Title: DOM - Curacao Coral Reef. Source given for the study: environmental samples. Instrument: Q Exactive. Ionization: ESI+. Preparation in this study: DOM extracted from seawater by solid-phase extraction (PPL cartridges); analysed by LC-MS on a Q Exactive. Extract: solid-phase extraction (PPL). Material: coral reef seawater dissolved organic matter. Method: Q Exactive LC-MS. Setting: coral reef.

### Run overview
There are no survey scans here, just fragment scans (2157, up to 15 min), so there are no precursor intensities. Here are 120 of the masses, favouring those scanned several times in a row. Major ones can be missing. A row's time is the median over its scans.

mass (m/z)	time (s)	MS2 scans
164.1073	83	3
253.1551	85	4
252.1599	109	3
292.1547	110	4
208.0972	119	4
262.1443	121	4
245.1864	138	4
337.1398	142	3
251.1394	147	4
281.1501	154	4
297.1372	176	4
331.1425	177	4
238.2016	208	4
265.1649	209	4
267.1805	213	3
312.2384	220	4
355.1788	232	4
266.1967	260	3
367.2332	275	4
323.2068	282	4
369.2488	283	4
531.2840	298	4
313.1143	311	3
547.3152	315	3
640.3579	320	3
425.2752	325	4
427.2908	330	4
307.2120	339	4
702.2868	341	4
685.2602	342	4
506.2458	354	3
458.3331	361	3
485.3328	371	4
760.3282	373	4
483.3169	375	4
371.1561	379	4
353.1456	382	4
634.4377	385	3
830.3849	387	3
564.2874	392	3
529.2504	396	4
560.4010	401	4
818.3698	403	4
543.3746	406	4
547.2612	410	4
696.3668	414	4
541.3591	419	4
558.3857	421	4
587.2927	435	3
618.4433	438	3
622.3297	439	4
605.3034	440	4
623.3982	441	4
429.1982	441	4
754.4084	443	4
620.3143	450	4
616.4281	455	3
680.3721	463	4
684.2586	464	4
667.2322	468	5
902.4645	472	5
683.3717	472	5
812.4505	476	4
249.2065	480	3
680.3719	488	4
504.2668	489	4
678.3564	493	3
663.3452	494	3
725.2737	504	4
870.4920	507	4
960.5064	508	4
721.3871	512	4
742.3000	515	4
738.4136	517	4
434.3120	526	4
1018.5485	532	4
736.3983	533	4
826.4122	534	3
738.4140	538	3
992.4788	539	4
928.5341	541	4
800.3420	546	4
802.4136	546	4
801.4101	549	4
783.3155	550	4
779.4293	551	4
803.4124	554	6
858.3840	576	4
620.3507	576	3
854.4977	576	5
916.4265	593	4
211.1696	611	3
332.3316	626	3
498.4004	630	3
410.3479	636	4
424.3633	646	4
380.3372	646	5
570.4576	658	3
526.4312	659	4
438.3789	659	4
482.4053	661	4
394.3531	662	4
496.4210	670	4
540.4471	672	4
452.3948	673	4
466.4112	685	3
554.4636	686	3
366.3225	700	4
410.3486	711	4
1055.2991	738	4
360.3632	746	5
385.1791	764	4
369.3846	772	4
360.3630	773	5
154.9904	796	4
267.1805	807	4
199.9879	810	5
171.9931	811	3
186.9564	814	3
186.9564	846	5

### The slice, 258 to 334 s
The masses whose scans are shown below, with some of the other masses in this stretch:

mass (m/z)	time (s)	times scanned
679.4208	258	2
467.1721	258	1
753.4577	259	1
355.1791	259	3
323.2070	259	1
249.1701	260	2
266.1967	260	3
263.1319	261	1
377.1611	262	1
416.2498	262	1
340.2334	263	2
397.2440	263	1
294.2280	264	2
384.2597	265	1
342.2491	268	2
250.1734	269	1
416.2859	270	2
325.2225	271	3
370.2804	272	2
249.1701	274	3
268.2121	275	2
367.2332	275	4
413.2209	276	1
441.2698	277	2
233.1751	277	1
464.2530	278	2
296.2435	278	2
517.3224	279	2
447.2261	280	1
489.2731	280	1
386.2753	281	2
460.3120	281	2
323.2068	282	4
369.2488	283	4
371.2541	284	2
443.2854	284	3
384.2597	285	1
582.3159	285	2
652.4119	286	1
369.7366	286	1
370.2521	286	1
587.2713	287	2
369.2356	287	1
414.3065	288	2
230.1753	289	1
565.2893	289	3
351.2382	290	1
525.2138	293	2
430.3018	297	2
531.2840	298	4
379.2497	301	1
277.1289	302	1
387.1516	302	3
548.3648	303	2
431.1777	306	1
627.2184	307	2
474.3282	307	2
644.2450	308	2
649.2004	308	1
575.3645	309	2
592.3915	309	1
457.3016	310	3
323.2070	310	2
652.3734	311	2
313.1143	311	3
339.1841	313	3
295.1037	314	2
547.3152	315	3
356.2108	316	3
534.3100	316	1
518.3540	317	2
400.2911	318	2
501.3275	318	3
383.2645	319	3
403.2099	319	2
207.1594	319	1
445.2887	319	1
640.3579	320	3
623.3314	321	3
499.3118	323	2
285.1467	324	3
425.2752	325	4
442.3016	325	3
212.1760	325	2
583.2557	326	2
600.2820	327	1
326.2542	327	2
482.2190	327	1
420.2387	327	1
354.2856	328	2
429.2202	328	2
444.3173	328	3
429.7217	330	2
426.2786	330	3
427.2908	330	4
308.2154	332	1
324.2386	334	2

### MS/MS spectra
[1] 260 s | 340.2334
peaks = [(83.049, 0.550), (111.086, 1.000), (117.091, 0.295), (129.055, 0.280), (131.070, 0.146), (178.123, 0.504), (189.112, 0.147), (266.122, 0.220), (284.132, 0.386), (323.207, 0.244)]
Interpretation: Mass differences fit NH3 to 323.207. Best ion formula, uncertain: C15H34NO7+.

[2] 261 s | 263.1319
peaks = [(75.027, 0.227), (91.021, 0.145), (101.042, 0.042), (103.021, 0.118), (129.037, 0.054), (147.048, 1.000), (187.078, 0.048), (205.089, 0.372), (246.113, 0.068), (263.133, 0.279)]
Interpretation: Fragment formulas: 205.089 C9H17O3S+, 147.048 C6H11O2S+. Likely formula C12H22O4S ([M+H]+, ion C12H23O4S+).
Candidates for C12H22O4S [M+H]+, with the chance of each: CC1(C)OCC(CSCC2COC(C)(C)O2)O1: 25%; other: 75%

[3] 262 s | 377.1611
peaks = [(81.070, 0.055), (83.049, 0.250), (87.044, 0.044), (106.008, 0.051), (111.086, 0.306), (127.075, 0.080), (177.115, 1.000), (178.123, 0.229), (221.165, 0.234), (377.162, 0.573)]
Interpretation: Fragments with one fitting formula: 127.075 C7H11O2+, 83.049 C5H7O+, 81.070 C6H9+.

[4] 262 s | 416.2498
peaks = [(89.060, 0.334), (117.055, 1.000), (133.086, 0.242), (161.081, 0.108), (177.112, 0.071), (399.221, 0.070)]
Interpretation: Tentatively COC(=O)COCCOCCOCCOCCOCCOCCOCCO or a related isomer (C17H34O10, [M+NH4]+).
Candidates for C17H34O10 [M+NH4]+, with the chance of each: COC(=O)COCCOCCOCCOCCOCCOCCOCCO: 38%; other: 62%

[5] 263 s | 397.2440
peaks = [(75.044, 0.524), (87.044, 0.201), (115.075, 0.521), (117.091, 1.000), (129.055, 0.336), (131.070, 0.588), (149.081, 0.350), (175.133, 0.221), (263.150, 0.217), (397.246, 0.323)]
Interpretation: Likely formula C18H36O9 ([M+H]+, ion C18H37O9+).

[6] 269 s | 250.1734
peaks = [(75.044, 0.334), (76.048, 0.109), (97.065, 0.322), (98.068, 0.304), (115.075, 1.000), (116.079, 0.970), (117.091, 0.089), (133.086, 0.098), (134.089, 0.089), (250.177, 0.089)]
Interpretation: Best ion formula, uncertain: C12H25O5+. What was isolated is the M+1 isotope of that ion.

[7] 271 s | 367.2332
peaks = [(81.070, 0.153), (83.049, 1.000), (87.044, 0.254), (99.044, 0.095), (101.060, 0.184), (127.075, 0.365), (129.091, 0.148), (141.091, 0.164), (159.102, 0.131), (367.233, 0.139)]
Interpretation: Peaks explained: 127.075 C7H11O2+, 83.049 C5H7O+. Likely formula C17H34O8 ([M+H]+, ion C17H35O8+).

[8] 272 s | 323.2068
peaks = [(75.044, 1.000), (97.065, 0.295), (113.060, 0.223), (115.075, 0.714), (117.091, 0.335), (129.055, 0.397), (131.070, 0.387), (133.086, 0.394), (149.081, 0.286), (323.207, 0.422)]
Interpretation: Fragments: 115.075 C6H11O2+, 75.044 C3H7O2+. Best ion formula, uncertain: C15H31O7+.

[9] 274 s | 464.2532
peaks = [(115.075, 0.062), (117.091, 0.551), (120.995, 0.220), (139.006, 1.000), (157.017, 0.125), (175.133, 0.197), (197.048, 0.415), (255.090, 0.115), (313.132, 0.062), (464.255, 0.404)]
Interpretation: Likely formula C18H38O10S ([M+NH4]+, ion C18H42NO10S+).

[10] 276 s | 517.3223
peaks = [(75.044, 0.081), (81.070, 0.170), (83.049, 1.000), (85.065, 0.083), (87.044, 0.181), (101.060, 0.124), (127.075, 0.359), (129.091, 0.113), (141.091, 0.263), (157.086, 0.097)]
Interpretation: Best ion formula, uncertain: C23H49O12+.

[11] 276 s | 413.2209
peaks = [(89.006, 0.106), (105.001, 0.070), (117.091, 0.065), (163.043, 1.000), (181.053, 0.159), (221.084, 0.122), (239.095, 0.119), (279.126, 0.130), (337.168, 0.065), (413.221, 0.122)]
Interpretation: Fragments with one fitting formula: 117.091 C6H13O2+. Formula candidates: C18H37O8S+, score 0.11.

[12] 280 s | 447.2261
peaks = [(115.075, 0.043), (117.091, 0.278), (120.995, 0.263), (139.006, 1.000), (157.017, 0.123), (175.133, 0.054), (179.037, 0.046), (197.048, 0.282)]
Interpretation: Appears at about the same time as scan 9, and the two masses fit one molecule, C18H38O10S, as [M+NH4]+ there and [M+H]+ here. That would make the ion C18H39O10S+.

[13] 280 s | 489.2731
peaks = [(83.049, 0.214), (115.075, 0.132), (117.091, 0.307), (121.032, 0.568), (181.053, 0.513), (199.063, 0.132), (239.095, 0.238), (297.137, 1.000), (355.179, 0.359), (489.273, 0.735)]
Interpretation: Fragments with one fitting formula: 117.091 C6H13O2+, 115.075 C6H11O2+, 83.049 C5H7O+. Formula candidates: C21H45O10S+, score 0.14.

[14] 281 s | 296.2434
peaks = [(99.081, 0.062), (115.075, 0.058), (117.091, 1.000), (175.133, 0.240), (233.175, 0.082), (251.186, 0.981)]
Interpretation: Mass differences fit C2H7N to 251.186. [M+NH4]+ of C14H30O5; best candidate, uncertain: CCOCC(C)OCC(C)OCC(C)OCC(C)O. Likely class: Organooxygen compounds.
Candidates for C14H30O5 [M+NH4]+, with the chance of each: CCOCC(C)OCC(C)OCC(C)OCC(C)O: 62%; 2-[2-[2-(2-ethoxypropoxy)propoxy]propoxy]propan-1-ol, CCOC(C)COC(C)COC(C)COC(C)CO: 6%; other: 32%

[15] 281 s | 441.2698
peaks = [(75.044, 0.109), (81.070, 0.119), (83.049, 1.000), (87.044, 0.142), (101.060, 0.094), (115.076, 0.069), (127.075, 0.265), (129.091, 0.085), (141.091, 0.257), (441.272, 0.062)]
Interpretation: Fragments: 127.075 C7H11O2+, 83.049 C5H7O+. Likely formula C20H40O10 ([M+H]+, ion C20H41O10+).

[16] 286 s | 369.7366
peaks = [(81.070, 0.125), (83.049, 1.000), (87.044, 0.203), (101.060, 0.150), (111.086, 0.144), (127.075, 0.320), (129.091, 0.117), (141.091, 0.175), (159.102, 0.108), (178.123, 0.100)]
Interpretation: Fragments with one fitting formula: 141.091 C8H13O2+, 127.075 C7H11O2+, 101.060 C5H9O2+, 87.044 C4H7O2+, 83.049 C5H7O+.

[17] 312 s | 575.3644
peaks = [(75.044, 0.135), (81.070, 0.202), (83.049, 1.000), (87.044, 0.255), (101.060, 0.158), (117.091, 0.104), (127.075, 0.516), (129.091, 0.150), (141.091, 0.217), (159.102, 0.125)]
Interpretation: Best ion formula, uncertain: C26H55O13+. Another ion of the same compound would help confirm this.

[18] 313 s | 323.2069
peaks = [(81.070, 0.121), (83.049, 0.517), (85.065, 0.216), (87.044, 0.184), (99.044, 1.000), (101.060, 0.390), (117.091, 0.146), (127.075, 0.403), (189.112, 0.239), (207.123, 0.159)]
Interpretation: Ion formula C15H31O7+; adduct and structure open.

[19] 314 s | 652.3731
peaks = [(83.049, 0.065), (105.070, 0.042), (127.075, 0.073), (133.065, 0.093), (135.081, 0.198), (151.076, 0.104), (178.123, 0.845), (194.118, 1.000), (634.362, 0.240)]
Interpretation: Mass differences fit H2O to 634.362. Fragments with one fitting formula: 135.081 C9H11O+, 127.075 C7H11O2+, 83.049 C5H7O+. Formula candidates: C31H58NO11S+, score 0.23; C38H51N3NaO5+, score 0.10; C40H50N3O5+, score 0.08.

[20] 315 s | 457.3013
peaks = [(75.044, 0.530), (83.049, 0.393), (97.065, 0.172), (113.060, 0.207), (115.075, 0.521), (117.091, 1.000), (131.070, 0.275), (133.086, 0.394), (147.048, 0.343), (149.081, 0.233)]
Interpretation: Likely formula C21H44O10 ([M+H]+, ion C21H45O10+).

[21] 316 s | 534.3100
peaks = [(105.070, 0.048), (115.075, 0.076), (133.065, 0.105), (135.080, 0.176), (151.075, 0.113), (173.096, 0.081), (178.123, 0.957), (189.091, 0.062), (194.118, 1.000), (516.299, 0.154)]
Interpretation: Level 4: C26H47NO8S | [M+H]+.

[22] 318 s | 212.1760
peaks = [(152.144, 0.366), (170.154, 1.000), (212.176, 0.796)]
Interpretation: Fragment formulas: 170.154 C10H20NO+, 152.144 C10H18N+. Likely formula C11H21N3O ([M+H]+, ion C11H22N3O+).

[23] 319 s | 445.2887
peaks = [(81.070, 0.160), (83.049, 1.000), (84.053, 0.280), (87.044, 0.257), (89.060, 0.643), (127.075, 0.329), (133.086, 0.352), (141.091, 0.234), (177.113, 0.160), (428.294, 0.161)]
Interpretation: Fragments with one fitting formula: 133.086 C6H13O3+, 127.075 C7H11O2+, 89.060 C4H9O2+, 87.044 C4H7O2+, 83.049 C5H7O+. Possible markers: 133.086 (polyethylene glycol unit), 89.060 (polyethylene glycol unit).

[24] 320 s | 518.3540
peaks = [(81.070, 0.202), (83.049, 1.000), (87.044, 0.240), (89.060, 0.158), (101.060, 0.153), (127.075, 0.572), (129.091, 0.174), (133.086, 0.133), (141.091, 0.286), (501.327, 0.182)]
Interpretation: Mass differences fit NH3 to 501.327. Likely formula C23H48O11 ([M+NH4]+, ion C23H52NO11+).

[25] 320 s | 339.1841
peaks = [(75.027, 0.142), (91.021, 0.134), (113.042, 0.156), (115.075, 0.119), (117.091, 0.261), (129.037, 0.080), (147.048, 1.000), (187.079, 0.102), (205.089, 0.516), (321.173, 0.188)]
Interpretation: Best ion formula, uncertain: C15H31O6S+. Another ion of the same compound would help confirm this.

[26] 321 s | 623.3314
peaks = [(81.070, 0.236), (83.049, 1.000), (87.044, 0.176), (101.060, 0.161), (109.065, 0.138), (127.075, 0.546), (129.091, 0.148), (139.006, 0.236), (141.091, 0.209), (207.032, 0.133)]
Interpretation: Fragments with one fitting formula: 141.091 C8H13O2+, 127.075 C7H11O2+, 87.044 C4H7O2+, 83.049 C5H7O+, 81.070 C6H9+.

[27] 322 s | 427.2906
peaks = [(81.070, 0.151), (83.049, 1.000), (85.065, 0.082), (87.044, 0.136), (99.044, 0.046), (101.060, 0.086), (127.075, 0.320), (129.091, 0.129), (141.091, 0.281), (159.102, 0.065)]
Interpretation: Likely formula C20H42O9 ([M+H]+, ion C20H43O9+).
Candidates for C20H42O9 [M+H]+, with the chance of each: CC(O)COCC(COCC(C)O)(COCC(C)O)COCC(C)OCC(C)O: 44%; CC(O)COCC(CO)(COCC(C)OCC(C)O)COCC(C)OCC(C)O: 18%; other: 38%

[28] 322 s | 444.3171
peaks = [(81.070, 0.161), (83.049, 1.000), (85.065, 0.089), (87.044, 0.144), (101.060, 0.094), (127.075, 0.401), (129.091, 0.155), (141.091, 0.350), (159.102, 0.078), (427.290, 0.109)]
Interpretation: Appears at about the same time as scan 27, and the two masses fit one molecule, C20H42O9, as [M+H]+ there and [M+NH4]+ here. Mass differences fit NH3 to 427.290. Fragment formulas: 141.091 C8H13O2+, 127.075 C7H11O2+, 83.049 C5H7O+, 81.070 C6H9+. Tentatively CC(O)COCC(COCC(C)O)(COCC(C)O)COCC(C)OCC(C)O or a related isomer (C20H42O9, [M+NH4]+).
Candidates for C20H42O9 [M+NH4]+, with the chance of each: CC(O)COCC(COCC(C)O)(COCC(C)O)COCC(C)OCC(C)O: 33%; CC(O)COCC(CO)(COCC(C)OCC(C)O)COCC(C)OCC(C)O: 14%; other: 53%

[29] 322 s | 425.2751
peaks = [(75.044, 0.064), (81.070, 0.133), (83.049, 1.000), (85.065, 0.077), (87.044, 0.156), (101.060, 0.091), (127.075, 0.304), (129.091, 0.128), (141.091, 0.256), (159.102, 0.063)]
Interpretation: Peaks explained: 141.091 C8H13O2+, 127.075 C7H11O2+, 83.049 C5H7O+. Best ion formula, uncertain: C20H41O9+.

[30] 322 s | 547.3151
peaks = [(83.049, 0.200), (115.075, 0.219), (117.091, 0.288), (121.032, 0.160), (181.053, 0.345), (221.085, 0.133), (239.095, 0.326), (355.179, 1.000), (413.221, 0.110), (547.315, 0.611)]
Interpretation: Fragments with one fitting formula: 117.091 C6H13O2+, 115.075 C6H11O2+, 83.049 C5H7O+. Formula candidates: C24H51O11S+, score 0.16.

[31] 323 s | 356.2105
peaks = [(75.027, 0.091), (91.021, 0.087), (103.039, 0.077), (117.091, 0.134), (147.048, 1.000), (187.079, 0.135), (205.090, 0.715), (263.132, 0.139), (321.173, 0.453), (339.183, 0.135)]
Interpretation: Mass differences fit NH3 to 339.183, H2O + NH3 to 321.173. Likely formula C15H30O6S ([M+NH4]+, ion C15H34NO6S+).

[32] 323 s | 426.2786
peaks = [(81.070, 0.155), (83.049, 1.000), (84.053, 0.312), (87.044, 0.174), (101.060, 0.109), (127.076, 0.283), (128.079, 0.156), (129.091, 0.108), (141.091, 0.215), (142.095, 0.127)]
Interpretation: Fragments with one fitting formula: 141.091 C8H13O2+, 127.076 C7H11O2+, 87.044 C4H7O2+, 83.049 C5H7O+, 81.070 C6H9+.

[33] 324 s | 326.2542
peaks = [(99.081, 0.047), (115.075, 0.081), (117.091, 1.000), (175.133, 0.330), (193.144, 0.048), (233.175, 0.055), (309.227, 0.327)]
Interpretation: Mass differences fit NH3 to 309.227. Tentatively PPG (5), CC(O)COC(C)COC(C)COC(C)COC(C)CO or a related isomer (C15H32O6, [M+NH4]+).
Candidates for C15H32O6 [M+NH4]+, with the chance of each: PPG (5), CC(O)COC(C)COC(C)COC(C)COC(C)CO: 33%; OCCCOCCCOCCCOCCCOCCCO: 22%; CC(O)COCC(C)OCC(C)OCC(C)OCC(C)O (in silico): 6%; CC(O)COC(C)COCC(C)OCC(C)OCC(C)O: 4%; CC(O)COCC(C)OC(C)COCC(C)OC(C)CO: 3%; other: 32%

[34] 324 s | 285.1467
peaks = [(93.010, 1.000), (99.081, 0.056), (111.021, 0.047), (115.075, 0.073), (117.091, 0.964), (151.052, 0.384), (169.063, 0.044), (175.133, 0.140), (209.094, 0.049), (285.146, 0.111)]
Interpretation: Fragment formulas: 175.133 C9H19O3+, 151.052 C6H12ClO2+, 117.091 C6H13O2+, 93.010 C3H6ClO+. Best ion formula, uncertain: C12H26ClO5+.
Candidates for C12H25ClO5 [M+H]+, with the chance of each: CC(CO)OCC(C)OCC(C)OCC(O)CCl (in silico): 5%; CC(O)COC(C)COC(C)COCC(O)CCl (in silico): 5%; other: 90%

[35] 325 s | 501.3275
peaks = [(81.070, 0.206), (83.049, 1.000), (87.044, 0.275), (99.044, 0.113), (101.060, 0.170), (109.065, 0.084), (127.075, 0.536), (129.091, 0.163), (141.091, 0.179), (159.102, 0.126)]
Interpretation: Elutes with scan 24, and the two masses fit one molecule, C23H48O11, as [M+NH4]+ there and [M+H]+ here. The ion is then C23H49O11+.

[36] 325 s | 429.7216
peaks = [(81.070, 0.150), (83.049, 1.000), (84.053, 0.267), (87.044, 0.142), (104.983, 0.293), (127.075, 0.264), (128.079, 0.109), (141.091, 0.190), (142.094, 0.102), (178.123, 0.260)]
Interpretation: Fragments with one fitting formula: 141.091 C8H13O2+, 127.075 C7H11O2+, 87.044 C4H7O2+, 83.049 C5H7O+, 81.070 C6H9+.

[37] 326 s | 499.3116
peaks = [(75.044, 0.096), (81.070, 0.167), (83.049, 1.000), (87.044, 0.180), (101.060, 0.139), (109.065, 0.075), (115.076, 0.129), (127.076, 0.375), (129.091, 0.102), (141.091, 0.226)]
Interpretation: Formula candidates: C23H47O11+, score 0.69. Top candidate: [M+H]+ of C23H46O11. Under C23H47O11+: peaks explained: 141.091 C8H13O2+, 127.076 C7H11O2+, 87.044 C4H7O2+, 83.049 C5H7O+.

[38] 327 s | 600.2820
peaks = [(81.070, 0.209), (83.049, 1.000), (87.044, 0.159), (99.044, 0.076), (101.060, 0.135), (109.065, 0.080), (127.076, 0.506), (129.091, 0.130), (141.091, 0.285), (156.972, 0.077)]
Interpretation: Fragments with one fitting formula: 141.091 C8H13O2+, 127.076 C7H11O2+, 87.044 C4H7O2+, 83.049 C5H7O+, 81.070 C6H9+. Formula candidates: C27H47NNaO10S+, score 0.35.

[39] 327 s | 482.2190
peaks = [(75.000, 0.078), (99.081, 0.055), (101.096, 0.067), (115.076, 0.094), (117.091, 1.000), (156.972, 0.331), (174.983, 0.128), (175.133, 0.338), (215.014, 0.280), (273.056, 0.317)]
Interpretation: Fragments with one fitting formula: 117.091 C6H13O2+, 115.076 C6H11O2+, 101.096 C6H13O+, 99.081 C6H11O+.

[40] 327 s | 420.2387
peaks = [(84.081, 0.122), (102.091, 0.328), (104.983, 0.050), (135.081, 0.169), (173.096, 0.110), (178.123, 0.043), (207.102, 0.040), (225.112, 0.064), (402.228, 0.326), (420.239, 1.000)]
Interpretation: Assigned ions: 402.228 C23H32NO5+, 225.112 C12H17O4+, 173.096 C12H13O+, 135.081 C9H11O+, 102.091 C5H12NO+, 84.081 C5H10N+. Likely formula C23H33NO6 ([M+H]+, ion C23H34NO6+). Likely class: Benzene and substituted derivatives.

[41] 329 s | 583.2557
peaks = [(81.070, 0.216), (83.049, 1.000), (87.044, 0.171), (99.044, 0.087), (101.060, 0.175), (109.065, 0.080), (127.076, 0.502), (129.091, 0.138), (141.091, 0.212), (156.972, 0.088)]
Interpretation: Fragments with one fitting formula: 141.091 C8H13O2+, 127.076 C7H11O2+, 101.060 C5H9O2+, 83.049 C5H7O+, 81.070 C6H9+. Formula candidates: C27H44NaO10S+, score 0.30.

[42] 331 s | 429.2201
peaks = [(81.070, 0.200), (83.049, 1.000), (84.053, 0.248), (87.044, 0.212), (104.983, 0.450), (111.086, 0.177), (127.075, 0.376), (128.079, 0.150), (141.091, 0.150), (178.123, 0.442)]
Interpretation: Fragments with one fitting formula: 141.091 C8H13O2+, 127.075 C7H11O2+, 87.044 C4H7O2+, 83.049 C5H7O+, 81.070 C6H9+.

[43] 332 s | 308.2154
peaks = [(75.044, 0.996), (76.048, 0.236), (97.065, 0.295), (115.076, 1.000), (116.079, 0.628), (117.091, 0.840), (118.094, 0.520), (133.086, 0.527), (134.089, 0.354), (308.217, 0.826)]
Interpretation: Best ion formula, uncertain: C15H31O6+. What was isolated is the M+1 isotope of that ion.

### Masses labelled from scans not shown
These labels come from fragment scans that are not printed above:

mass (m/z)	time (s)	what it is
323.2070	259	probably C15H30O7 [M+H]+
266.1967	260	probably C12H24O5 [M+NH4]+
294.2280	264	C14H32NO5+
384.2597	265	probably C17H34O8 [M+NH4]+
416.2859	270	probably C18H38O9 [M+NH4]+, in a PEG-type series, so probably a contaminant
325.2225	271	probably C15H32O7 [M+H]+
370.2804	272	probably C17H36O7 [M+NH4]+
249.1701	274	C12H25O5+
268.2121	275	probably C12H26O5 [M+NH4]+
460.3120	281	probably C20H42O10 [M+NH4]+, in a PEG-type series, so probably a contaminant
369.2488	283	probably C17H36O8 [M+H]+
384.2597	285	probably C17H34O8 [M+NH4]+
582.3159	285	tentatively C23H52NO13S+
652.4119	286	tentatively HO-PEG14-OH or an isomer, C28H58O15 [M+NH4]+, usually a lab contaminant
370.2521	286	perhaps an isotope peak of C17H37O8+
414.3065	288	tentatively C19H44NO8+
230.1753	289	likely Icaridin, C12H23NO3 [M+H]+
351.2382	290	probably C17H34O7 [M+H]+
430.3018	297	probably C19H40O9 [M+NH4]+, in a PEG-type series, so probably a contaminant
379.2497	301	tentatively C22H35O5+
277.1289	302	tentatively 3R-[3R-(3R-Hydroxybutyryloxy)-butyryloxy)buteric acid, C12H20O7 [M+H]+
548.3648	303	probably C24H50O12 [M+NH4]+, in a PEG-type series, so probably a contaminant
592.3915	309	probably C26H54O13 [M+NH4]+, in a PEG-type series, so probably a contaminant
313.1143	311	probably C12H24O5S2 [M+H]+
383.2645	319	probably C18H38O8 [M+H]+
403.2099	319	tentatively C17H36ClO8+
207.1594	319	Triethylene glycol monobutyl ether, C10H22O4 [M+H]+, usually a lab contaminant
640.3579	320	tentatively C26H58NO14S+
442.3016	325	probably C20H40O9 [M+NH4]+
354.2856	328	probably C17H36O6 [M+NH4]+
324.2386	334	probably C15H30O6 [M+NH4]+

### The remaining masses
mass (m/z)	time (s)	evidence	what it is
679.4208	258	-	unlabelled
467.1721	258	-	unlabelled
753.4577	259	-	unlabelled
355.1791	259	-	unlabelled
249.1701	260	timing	probably [M+H]+ of the molecule that gives 266.1967 (C12H24O5)
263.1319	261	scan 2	probably C12H22O4S [M+H]+
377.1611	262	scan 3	unlabelled
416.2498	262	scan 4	tentatively COC(=O)COCCOCCOCCOCCOCCOCCOCCO or an isomer, C17H34O10 [M+NH4]+, usually a lab contaminant
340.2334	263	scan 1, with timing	probably [M+NH4]+ of the molecule that gives 323.2070 (C15H30O7)
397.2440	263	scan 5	probably C18H36O9 [M+H]+
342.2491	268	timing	probably [M+NH4]+ of the molecule that gives 325.2225 (C15H32O7)
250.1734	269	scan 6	perhaps an isotope peak of C12H25O5+
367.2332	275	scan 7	probably C17H34O8 [M+H]+
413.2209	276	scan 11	unlabelled
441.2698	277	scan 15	probably C20H40O10 [M+H]+
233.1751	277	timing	probably [M+H-H2O]+ of the molecule that gives 268.2121 (C12H26O5)
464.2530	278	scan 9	probably C18H38O10S [M+NH4]+
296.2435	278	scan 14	tentatively CCOCC(C)OCC(C)OCC(C)OCC(C)O, C14H30O5 [M+NH4]+, usually a lab contaminant
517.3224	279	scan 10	tentatively C23H49O12+
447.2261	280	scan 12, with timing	probably [M+H]+ of the molecule that gives 464.2530 (C18H38O10S)
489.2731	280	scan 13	unlabelled
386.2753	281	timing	probably [M+NH4]+ of the molecule that gives 369.2488 (C17H36O8)
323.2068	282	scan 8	tentatively C15H31O7+
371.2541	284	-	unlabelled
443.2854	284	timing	probably [M+H]+ of the molecule that gives 460.3120 (C20H42O10), in a PEG-type series, so probably a contaminant
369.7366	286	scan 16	unlabelled
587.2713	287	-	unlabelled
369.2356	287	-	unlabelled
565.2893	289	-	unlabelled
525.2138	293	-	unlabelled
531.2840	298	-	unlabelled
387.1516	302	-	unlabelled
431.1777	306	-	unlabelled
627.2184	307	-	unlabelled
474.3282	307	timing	probably [M+NH4]+ of the molecule that gives 457.3016 (C21H44O10)
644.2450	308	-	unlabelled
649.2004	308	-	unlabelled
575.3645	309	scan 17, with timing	probably [M+H]+ of the molecule that gives 592.3915 (C26H54O13), in a PEG-type series, so probably a contaminant
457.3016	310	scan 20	probably C21H44O10 [M+H]+
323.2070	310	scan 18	C15H31O7+
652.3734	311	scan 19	unlabelled
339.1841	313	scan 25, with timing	probably [M+H]+ of the molecule that gives 356.2108 (C15H30O6S)
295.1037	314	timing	probably [M+H-H2O]+ of the molecule that gives 313.1143 (C12H24O5S2)
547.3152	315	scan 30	unlabelled
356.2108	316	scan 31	probably C15H30O6S [M+NH4]+
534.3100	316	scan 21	probably C26H47NO8S [M+H]+
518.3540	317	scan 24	probably C23H48O11 [M+NH4]+, in a PEG-type series, so probably a contaminant
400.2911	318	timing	probably [M+NH4]+ of the molecule that gives 383.2645 (C18H38O8)
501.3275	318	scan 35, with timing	probably [M+H]+ of the molecule that gives 518.3540 (C23H48O11), in a PEG-type series, so probably a contaminant
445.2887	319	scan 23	unlabelled
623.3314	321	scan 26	unlabelled
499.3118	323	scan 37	unlabelled
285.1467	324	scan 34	tentatively C12H26ClO5+
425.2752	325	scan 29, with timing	probably [M+H]+ of the molecule that gives 442.3016 (C20H40O9)
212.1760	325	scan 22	probably C11H21N3O [M+H]+
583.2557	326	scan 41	unlabelled
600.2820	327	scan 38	unlabelled
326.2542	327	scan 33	tentatively PPG (5) or an isomer, C15H32O6 [M+NH4]+, usually a lab contaminant
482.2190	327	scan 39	unlabelled
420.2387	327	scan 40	probably C23H33NO6 [M+H]+
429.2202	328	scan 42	unlabelled
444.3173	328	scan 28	tentatively CC(O)COCC(COCC(C)O)(COCC(C)O)COCC(C)OCC(C)O or an isomer, C20H42O9 [M+NH4]+, usually a lab contaminant
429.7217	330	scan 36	unlabelled
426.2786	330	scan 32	unlabelled
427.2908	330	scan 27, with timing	probably [M+H]+ of the molecule that gives 444.3173 (tentatively CC(O)COCC(COCC(C)O)(COCC(C)O)COCC(C)OCC(C)O or an isomer), usually a lab contaminant
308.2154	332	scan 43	perhaps an isotope peak of C15H31O6+

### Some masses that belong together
- At 259 s, 2 masses probably come from one molecule, C15H30O7: 323.2070 [M+H]+ and 340.2334 [M+NH4]+.
- At 260 s, 2 masses probably come from one molecule, C12H24O5: 266.1967 [M+NH4]+ and 249.1701 [M+H]+.
- At 271 s, 2 masses probably come from one molecule, C15H32O7: 325.2225 [M+H]+ and 342.2491 [M+NH4]+.
- At 275 s, 2 masses probably come from one molecule, C12H26O5: 268.2121 [M+NH4]+ and 233.1751 [M+H-H2O]+.
- At 278 s, 2 masses probably come from one molecule, C18H38O10S: 464.2530 [M+NH4]+ and 447.2261 [M+H]+.
- At 281 s, 2 masses probably come from one molecule, C20H42O10, in a PEG-type series, so probably a contaminant: 460.3120 [M+NH4]+ and 443.2854 [M+H]+.
- At 283 s, 2 masses probably come from one molecule, C17H36O8: 369.2488 [M+H]+ and 386.2753 [M+NH4]+.
- At 309 s, 2 masses probably come from one molecule, C26H54O13, in a PEG-type series, so probably a contaminant: 592.3915 [M+NH4]+ and 575.3645 [M+H]+.
- At 310 s, 2 masses probably come from one molecule, C21H44O10: 457.3016 [M+H]+ and 474.3282 [M+NH4]+.
- At 311 s, 2 masses probably come from one molecule, C12H24O5S2: 313.1143 [M+H]+ and 295.1037 [M+H-H2O]+.
- At 316 s, 2 masses probably come from one molecule, C15H30O6S: 356.2108 [M+NH4]+ and 339.1841 [M+H]+.
- At 317 s, 2 masses probably come from one molecule, C23H48O11, in a PEG-type series, so probably a contaminant: 518.3540 [M+NH4]+ and 501.3275 [M+H]+.
- At 319 s, 2 masses probably come from one molecule, C18H38O8: 383.2645 [M+H]+ and 400.2911 [M+NH4]+.
- At 325 s, 2 masses probably come from one molecule, C20H40O9: 442.3016 [M+NH4]+ and 425.2752 [M+H]+.
- At 328 s, 2 masses probably come from one molecule, tentatively CC(O)COCC(COCC(C)O)(COCC(C)O)COCC(C)OCC(C)O or an isomer (C20H42O9), usually a lab contaminant: 444.3173 [M+NH4]+ and 427.2908 [M+H]+.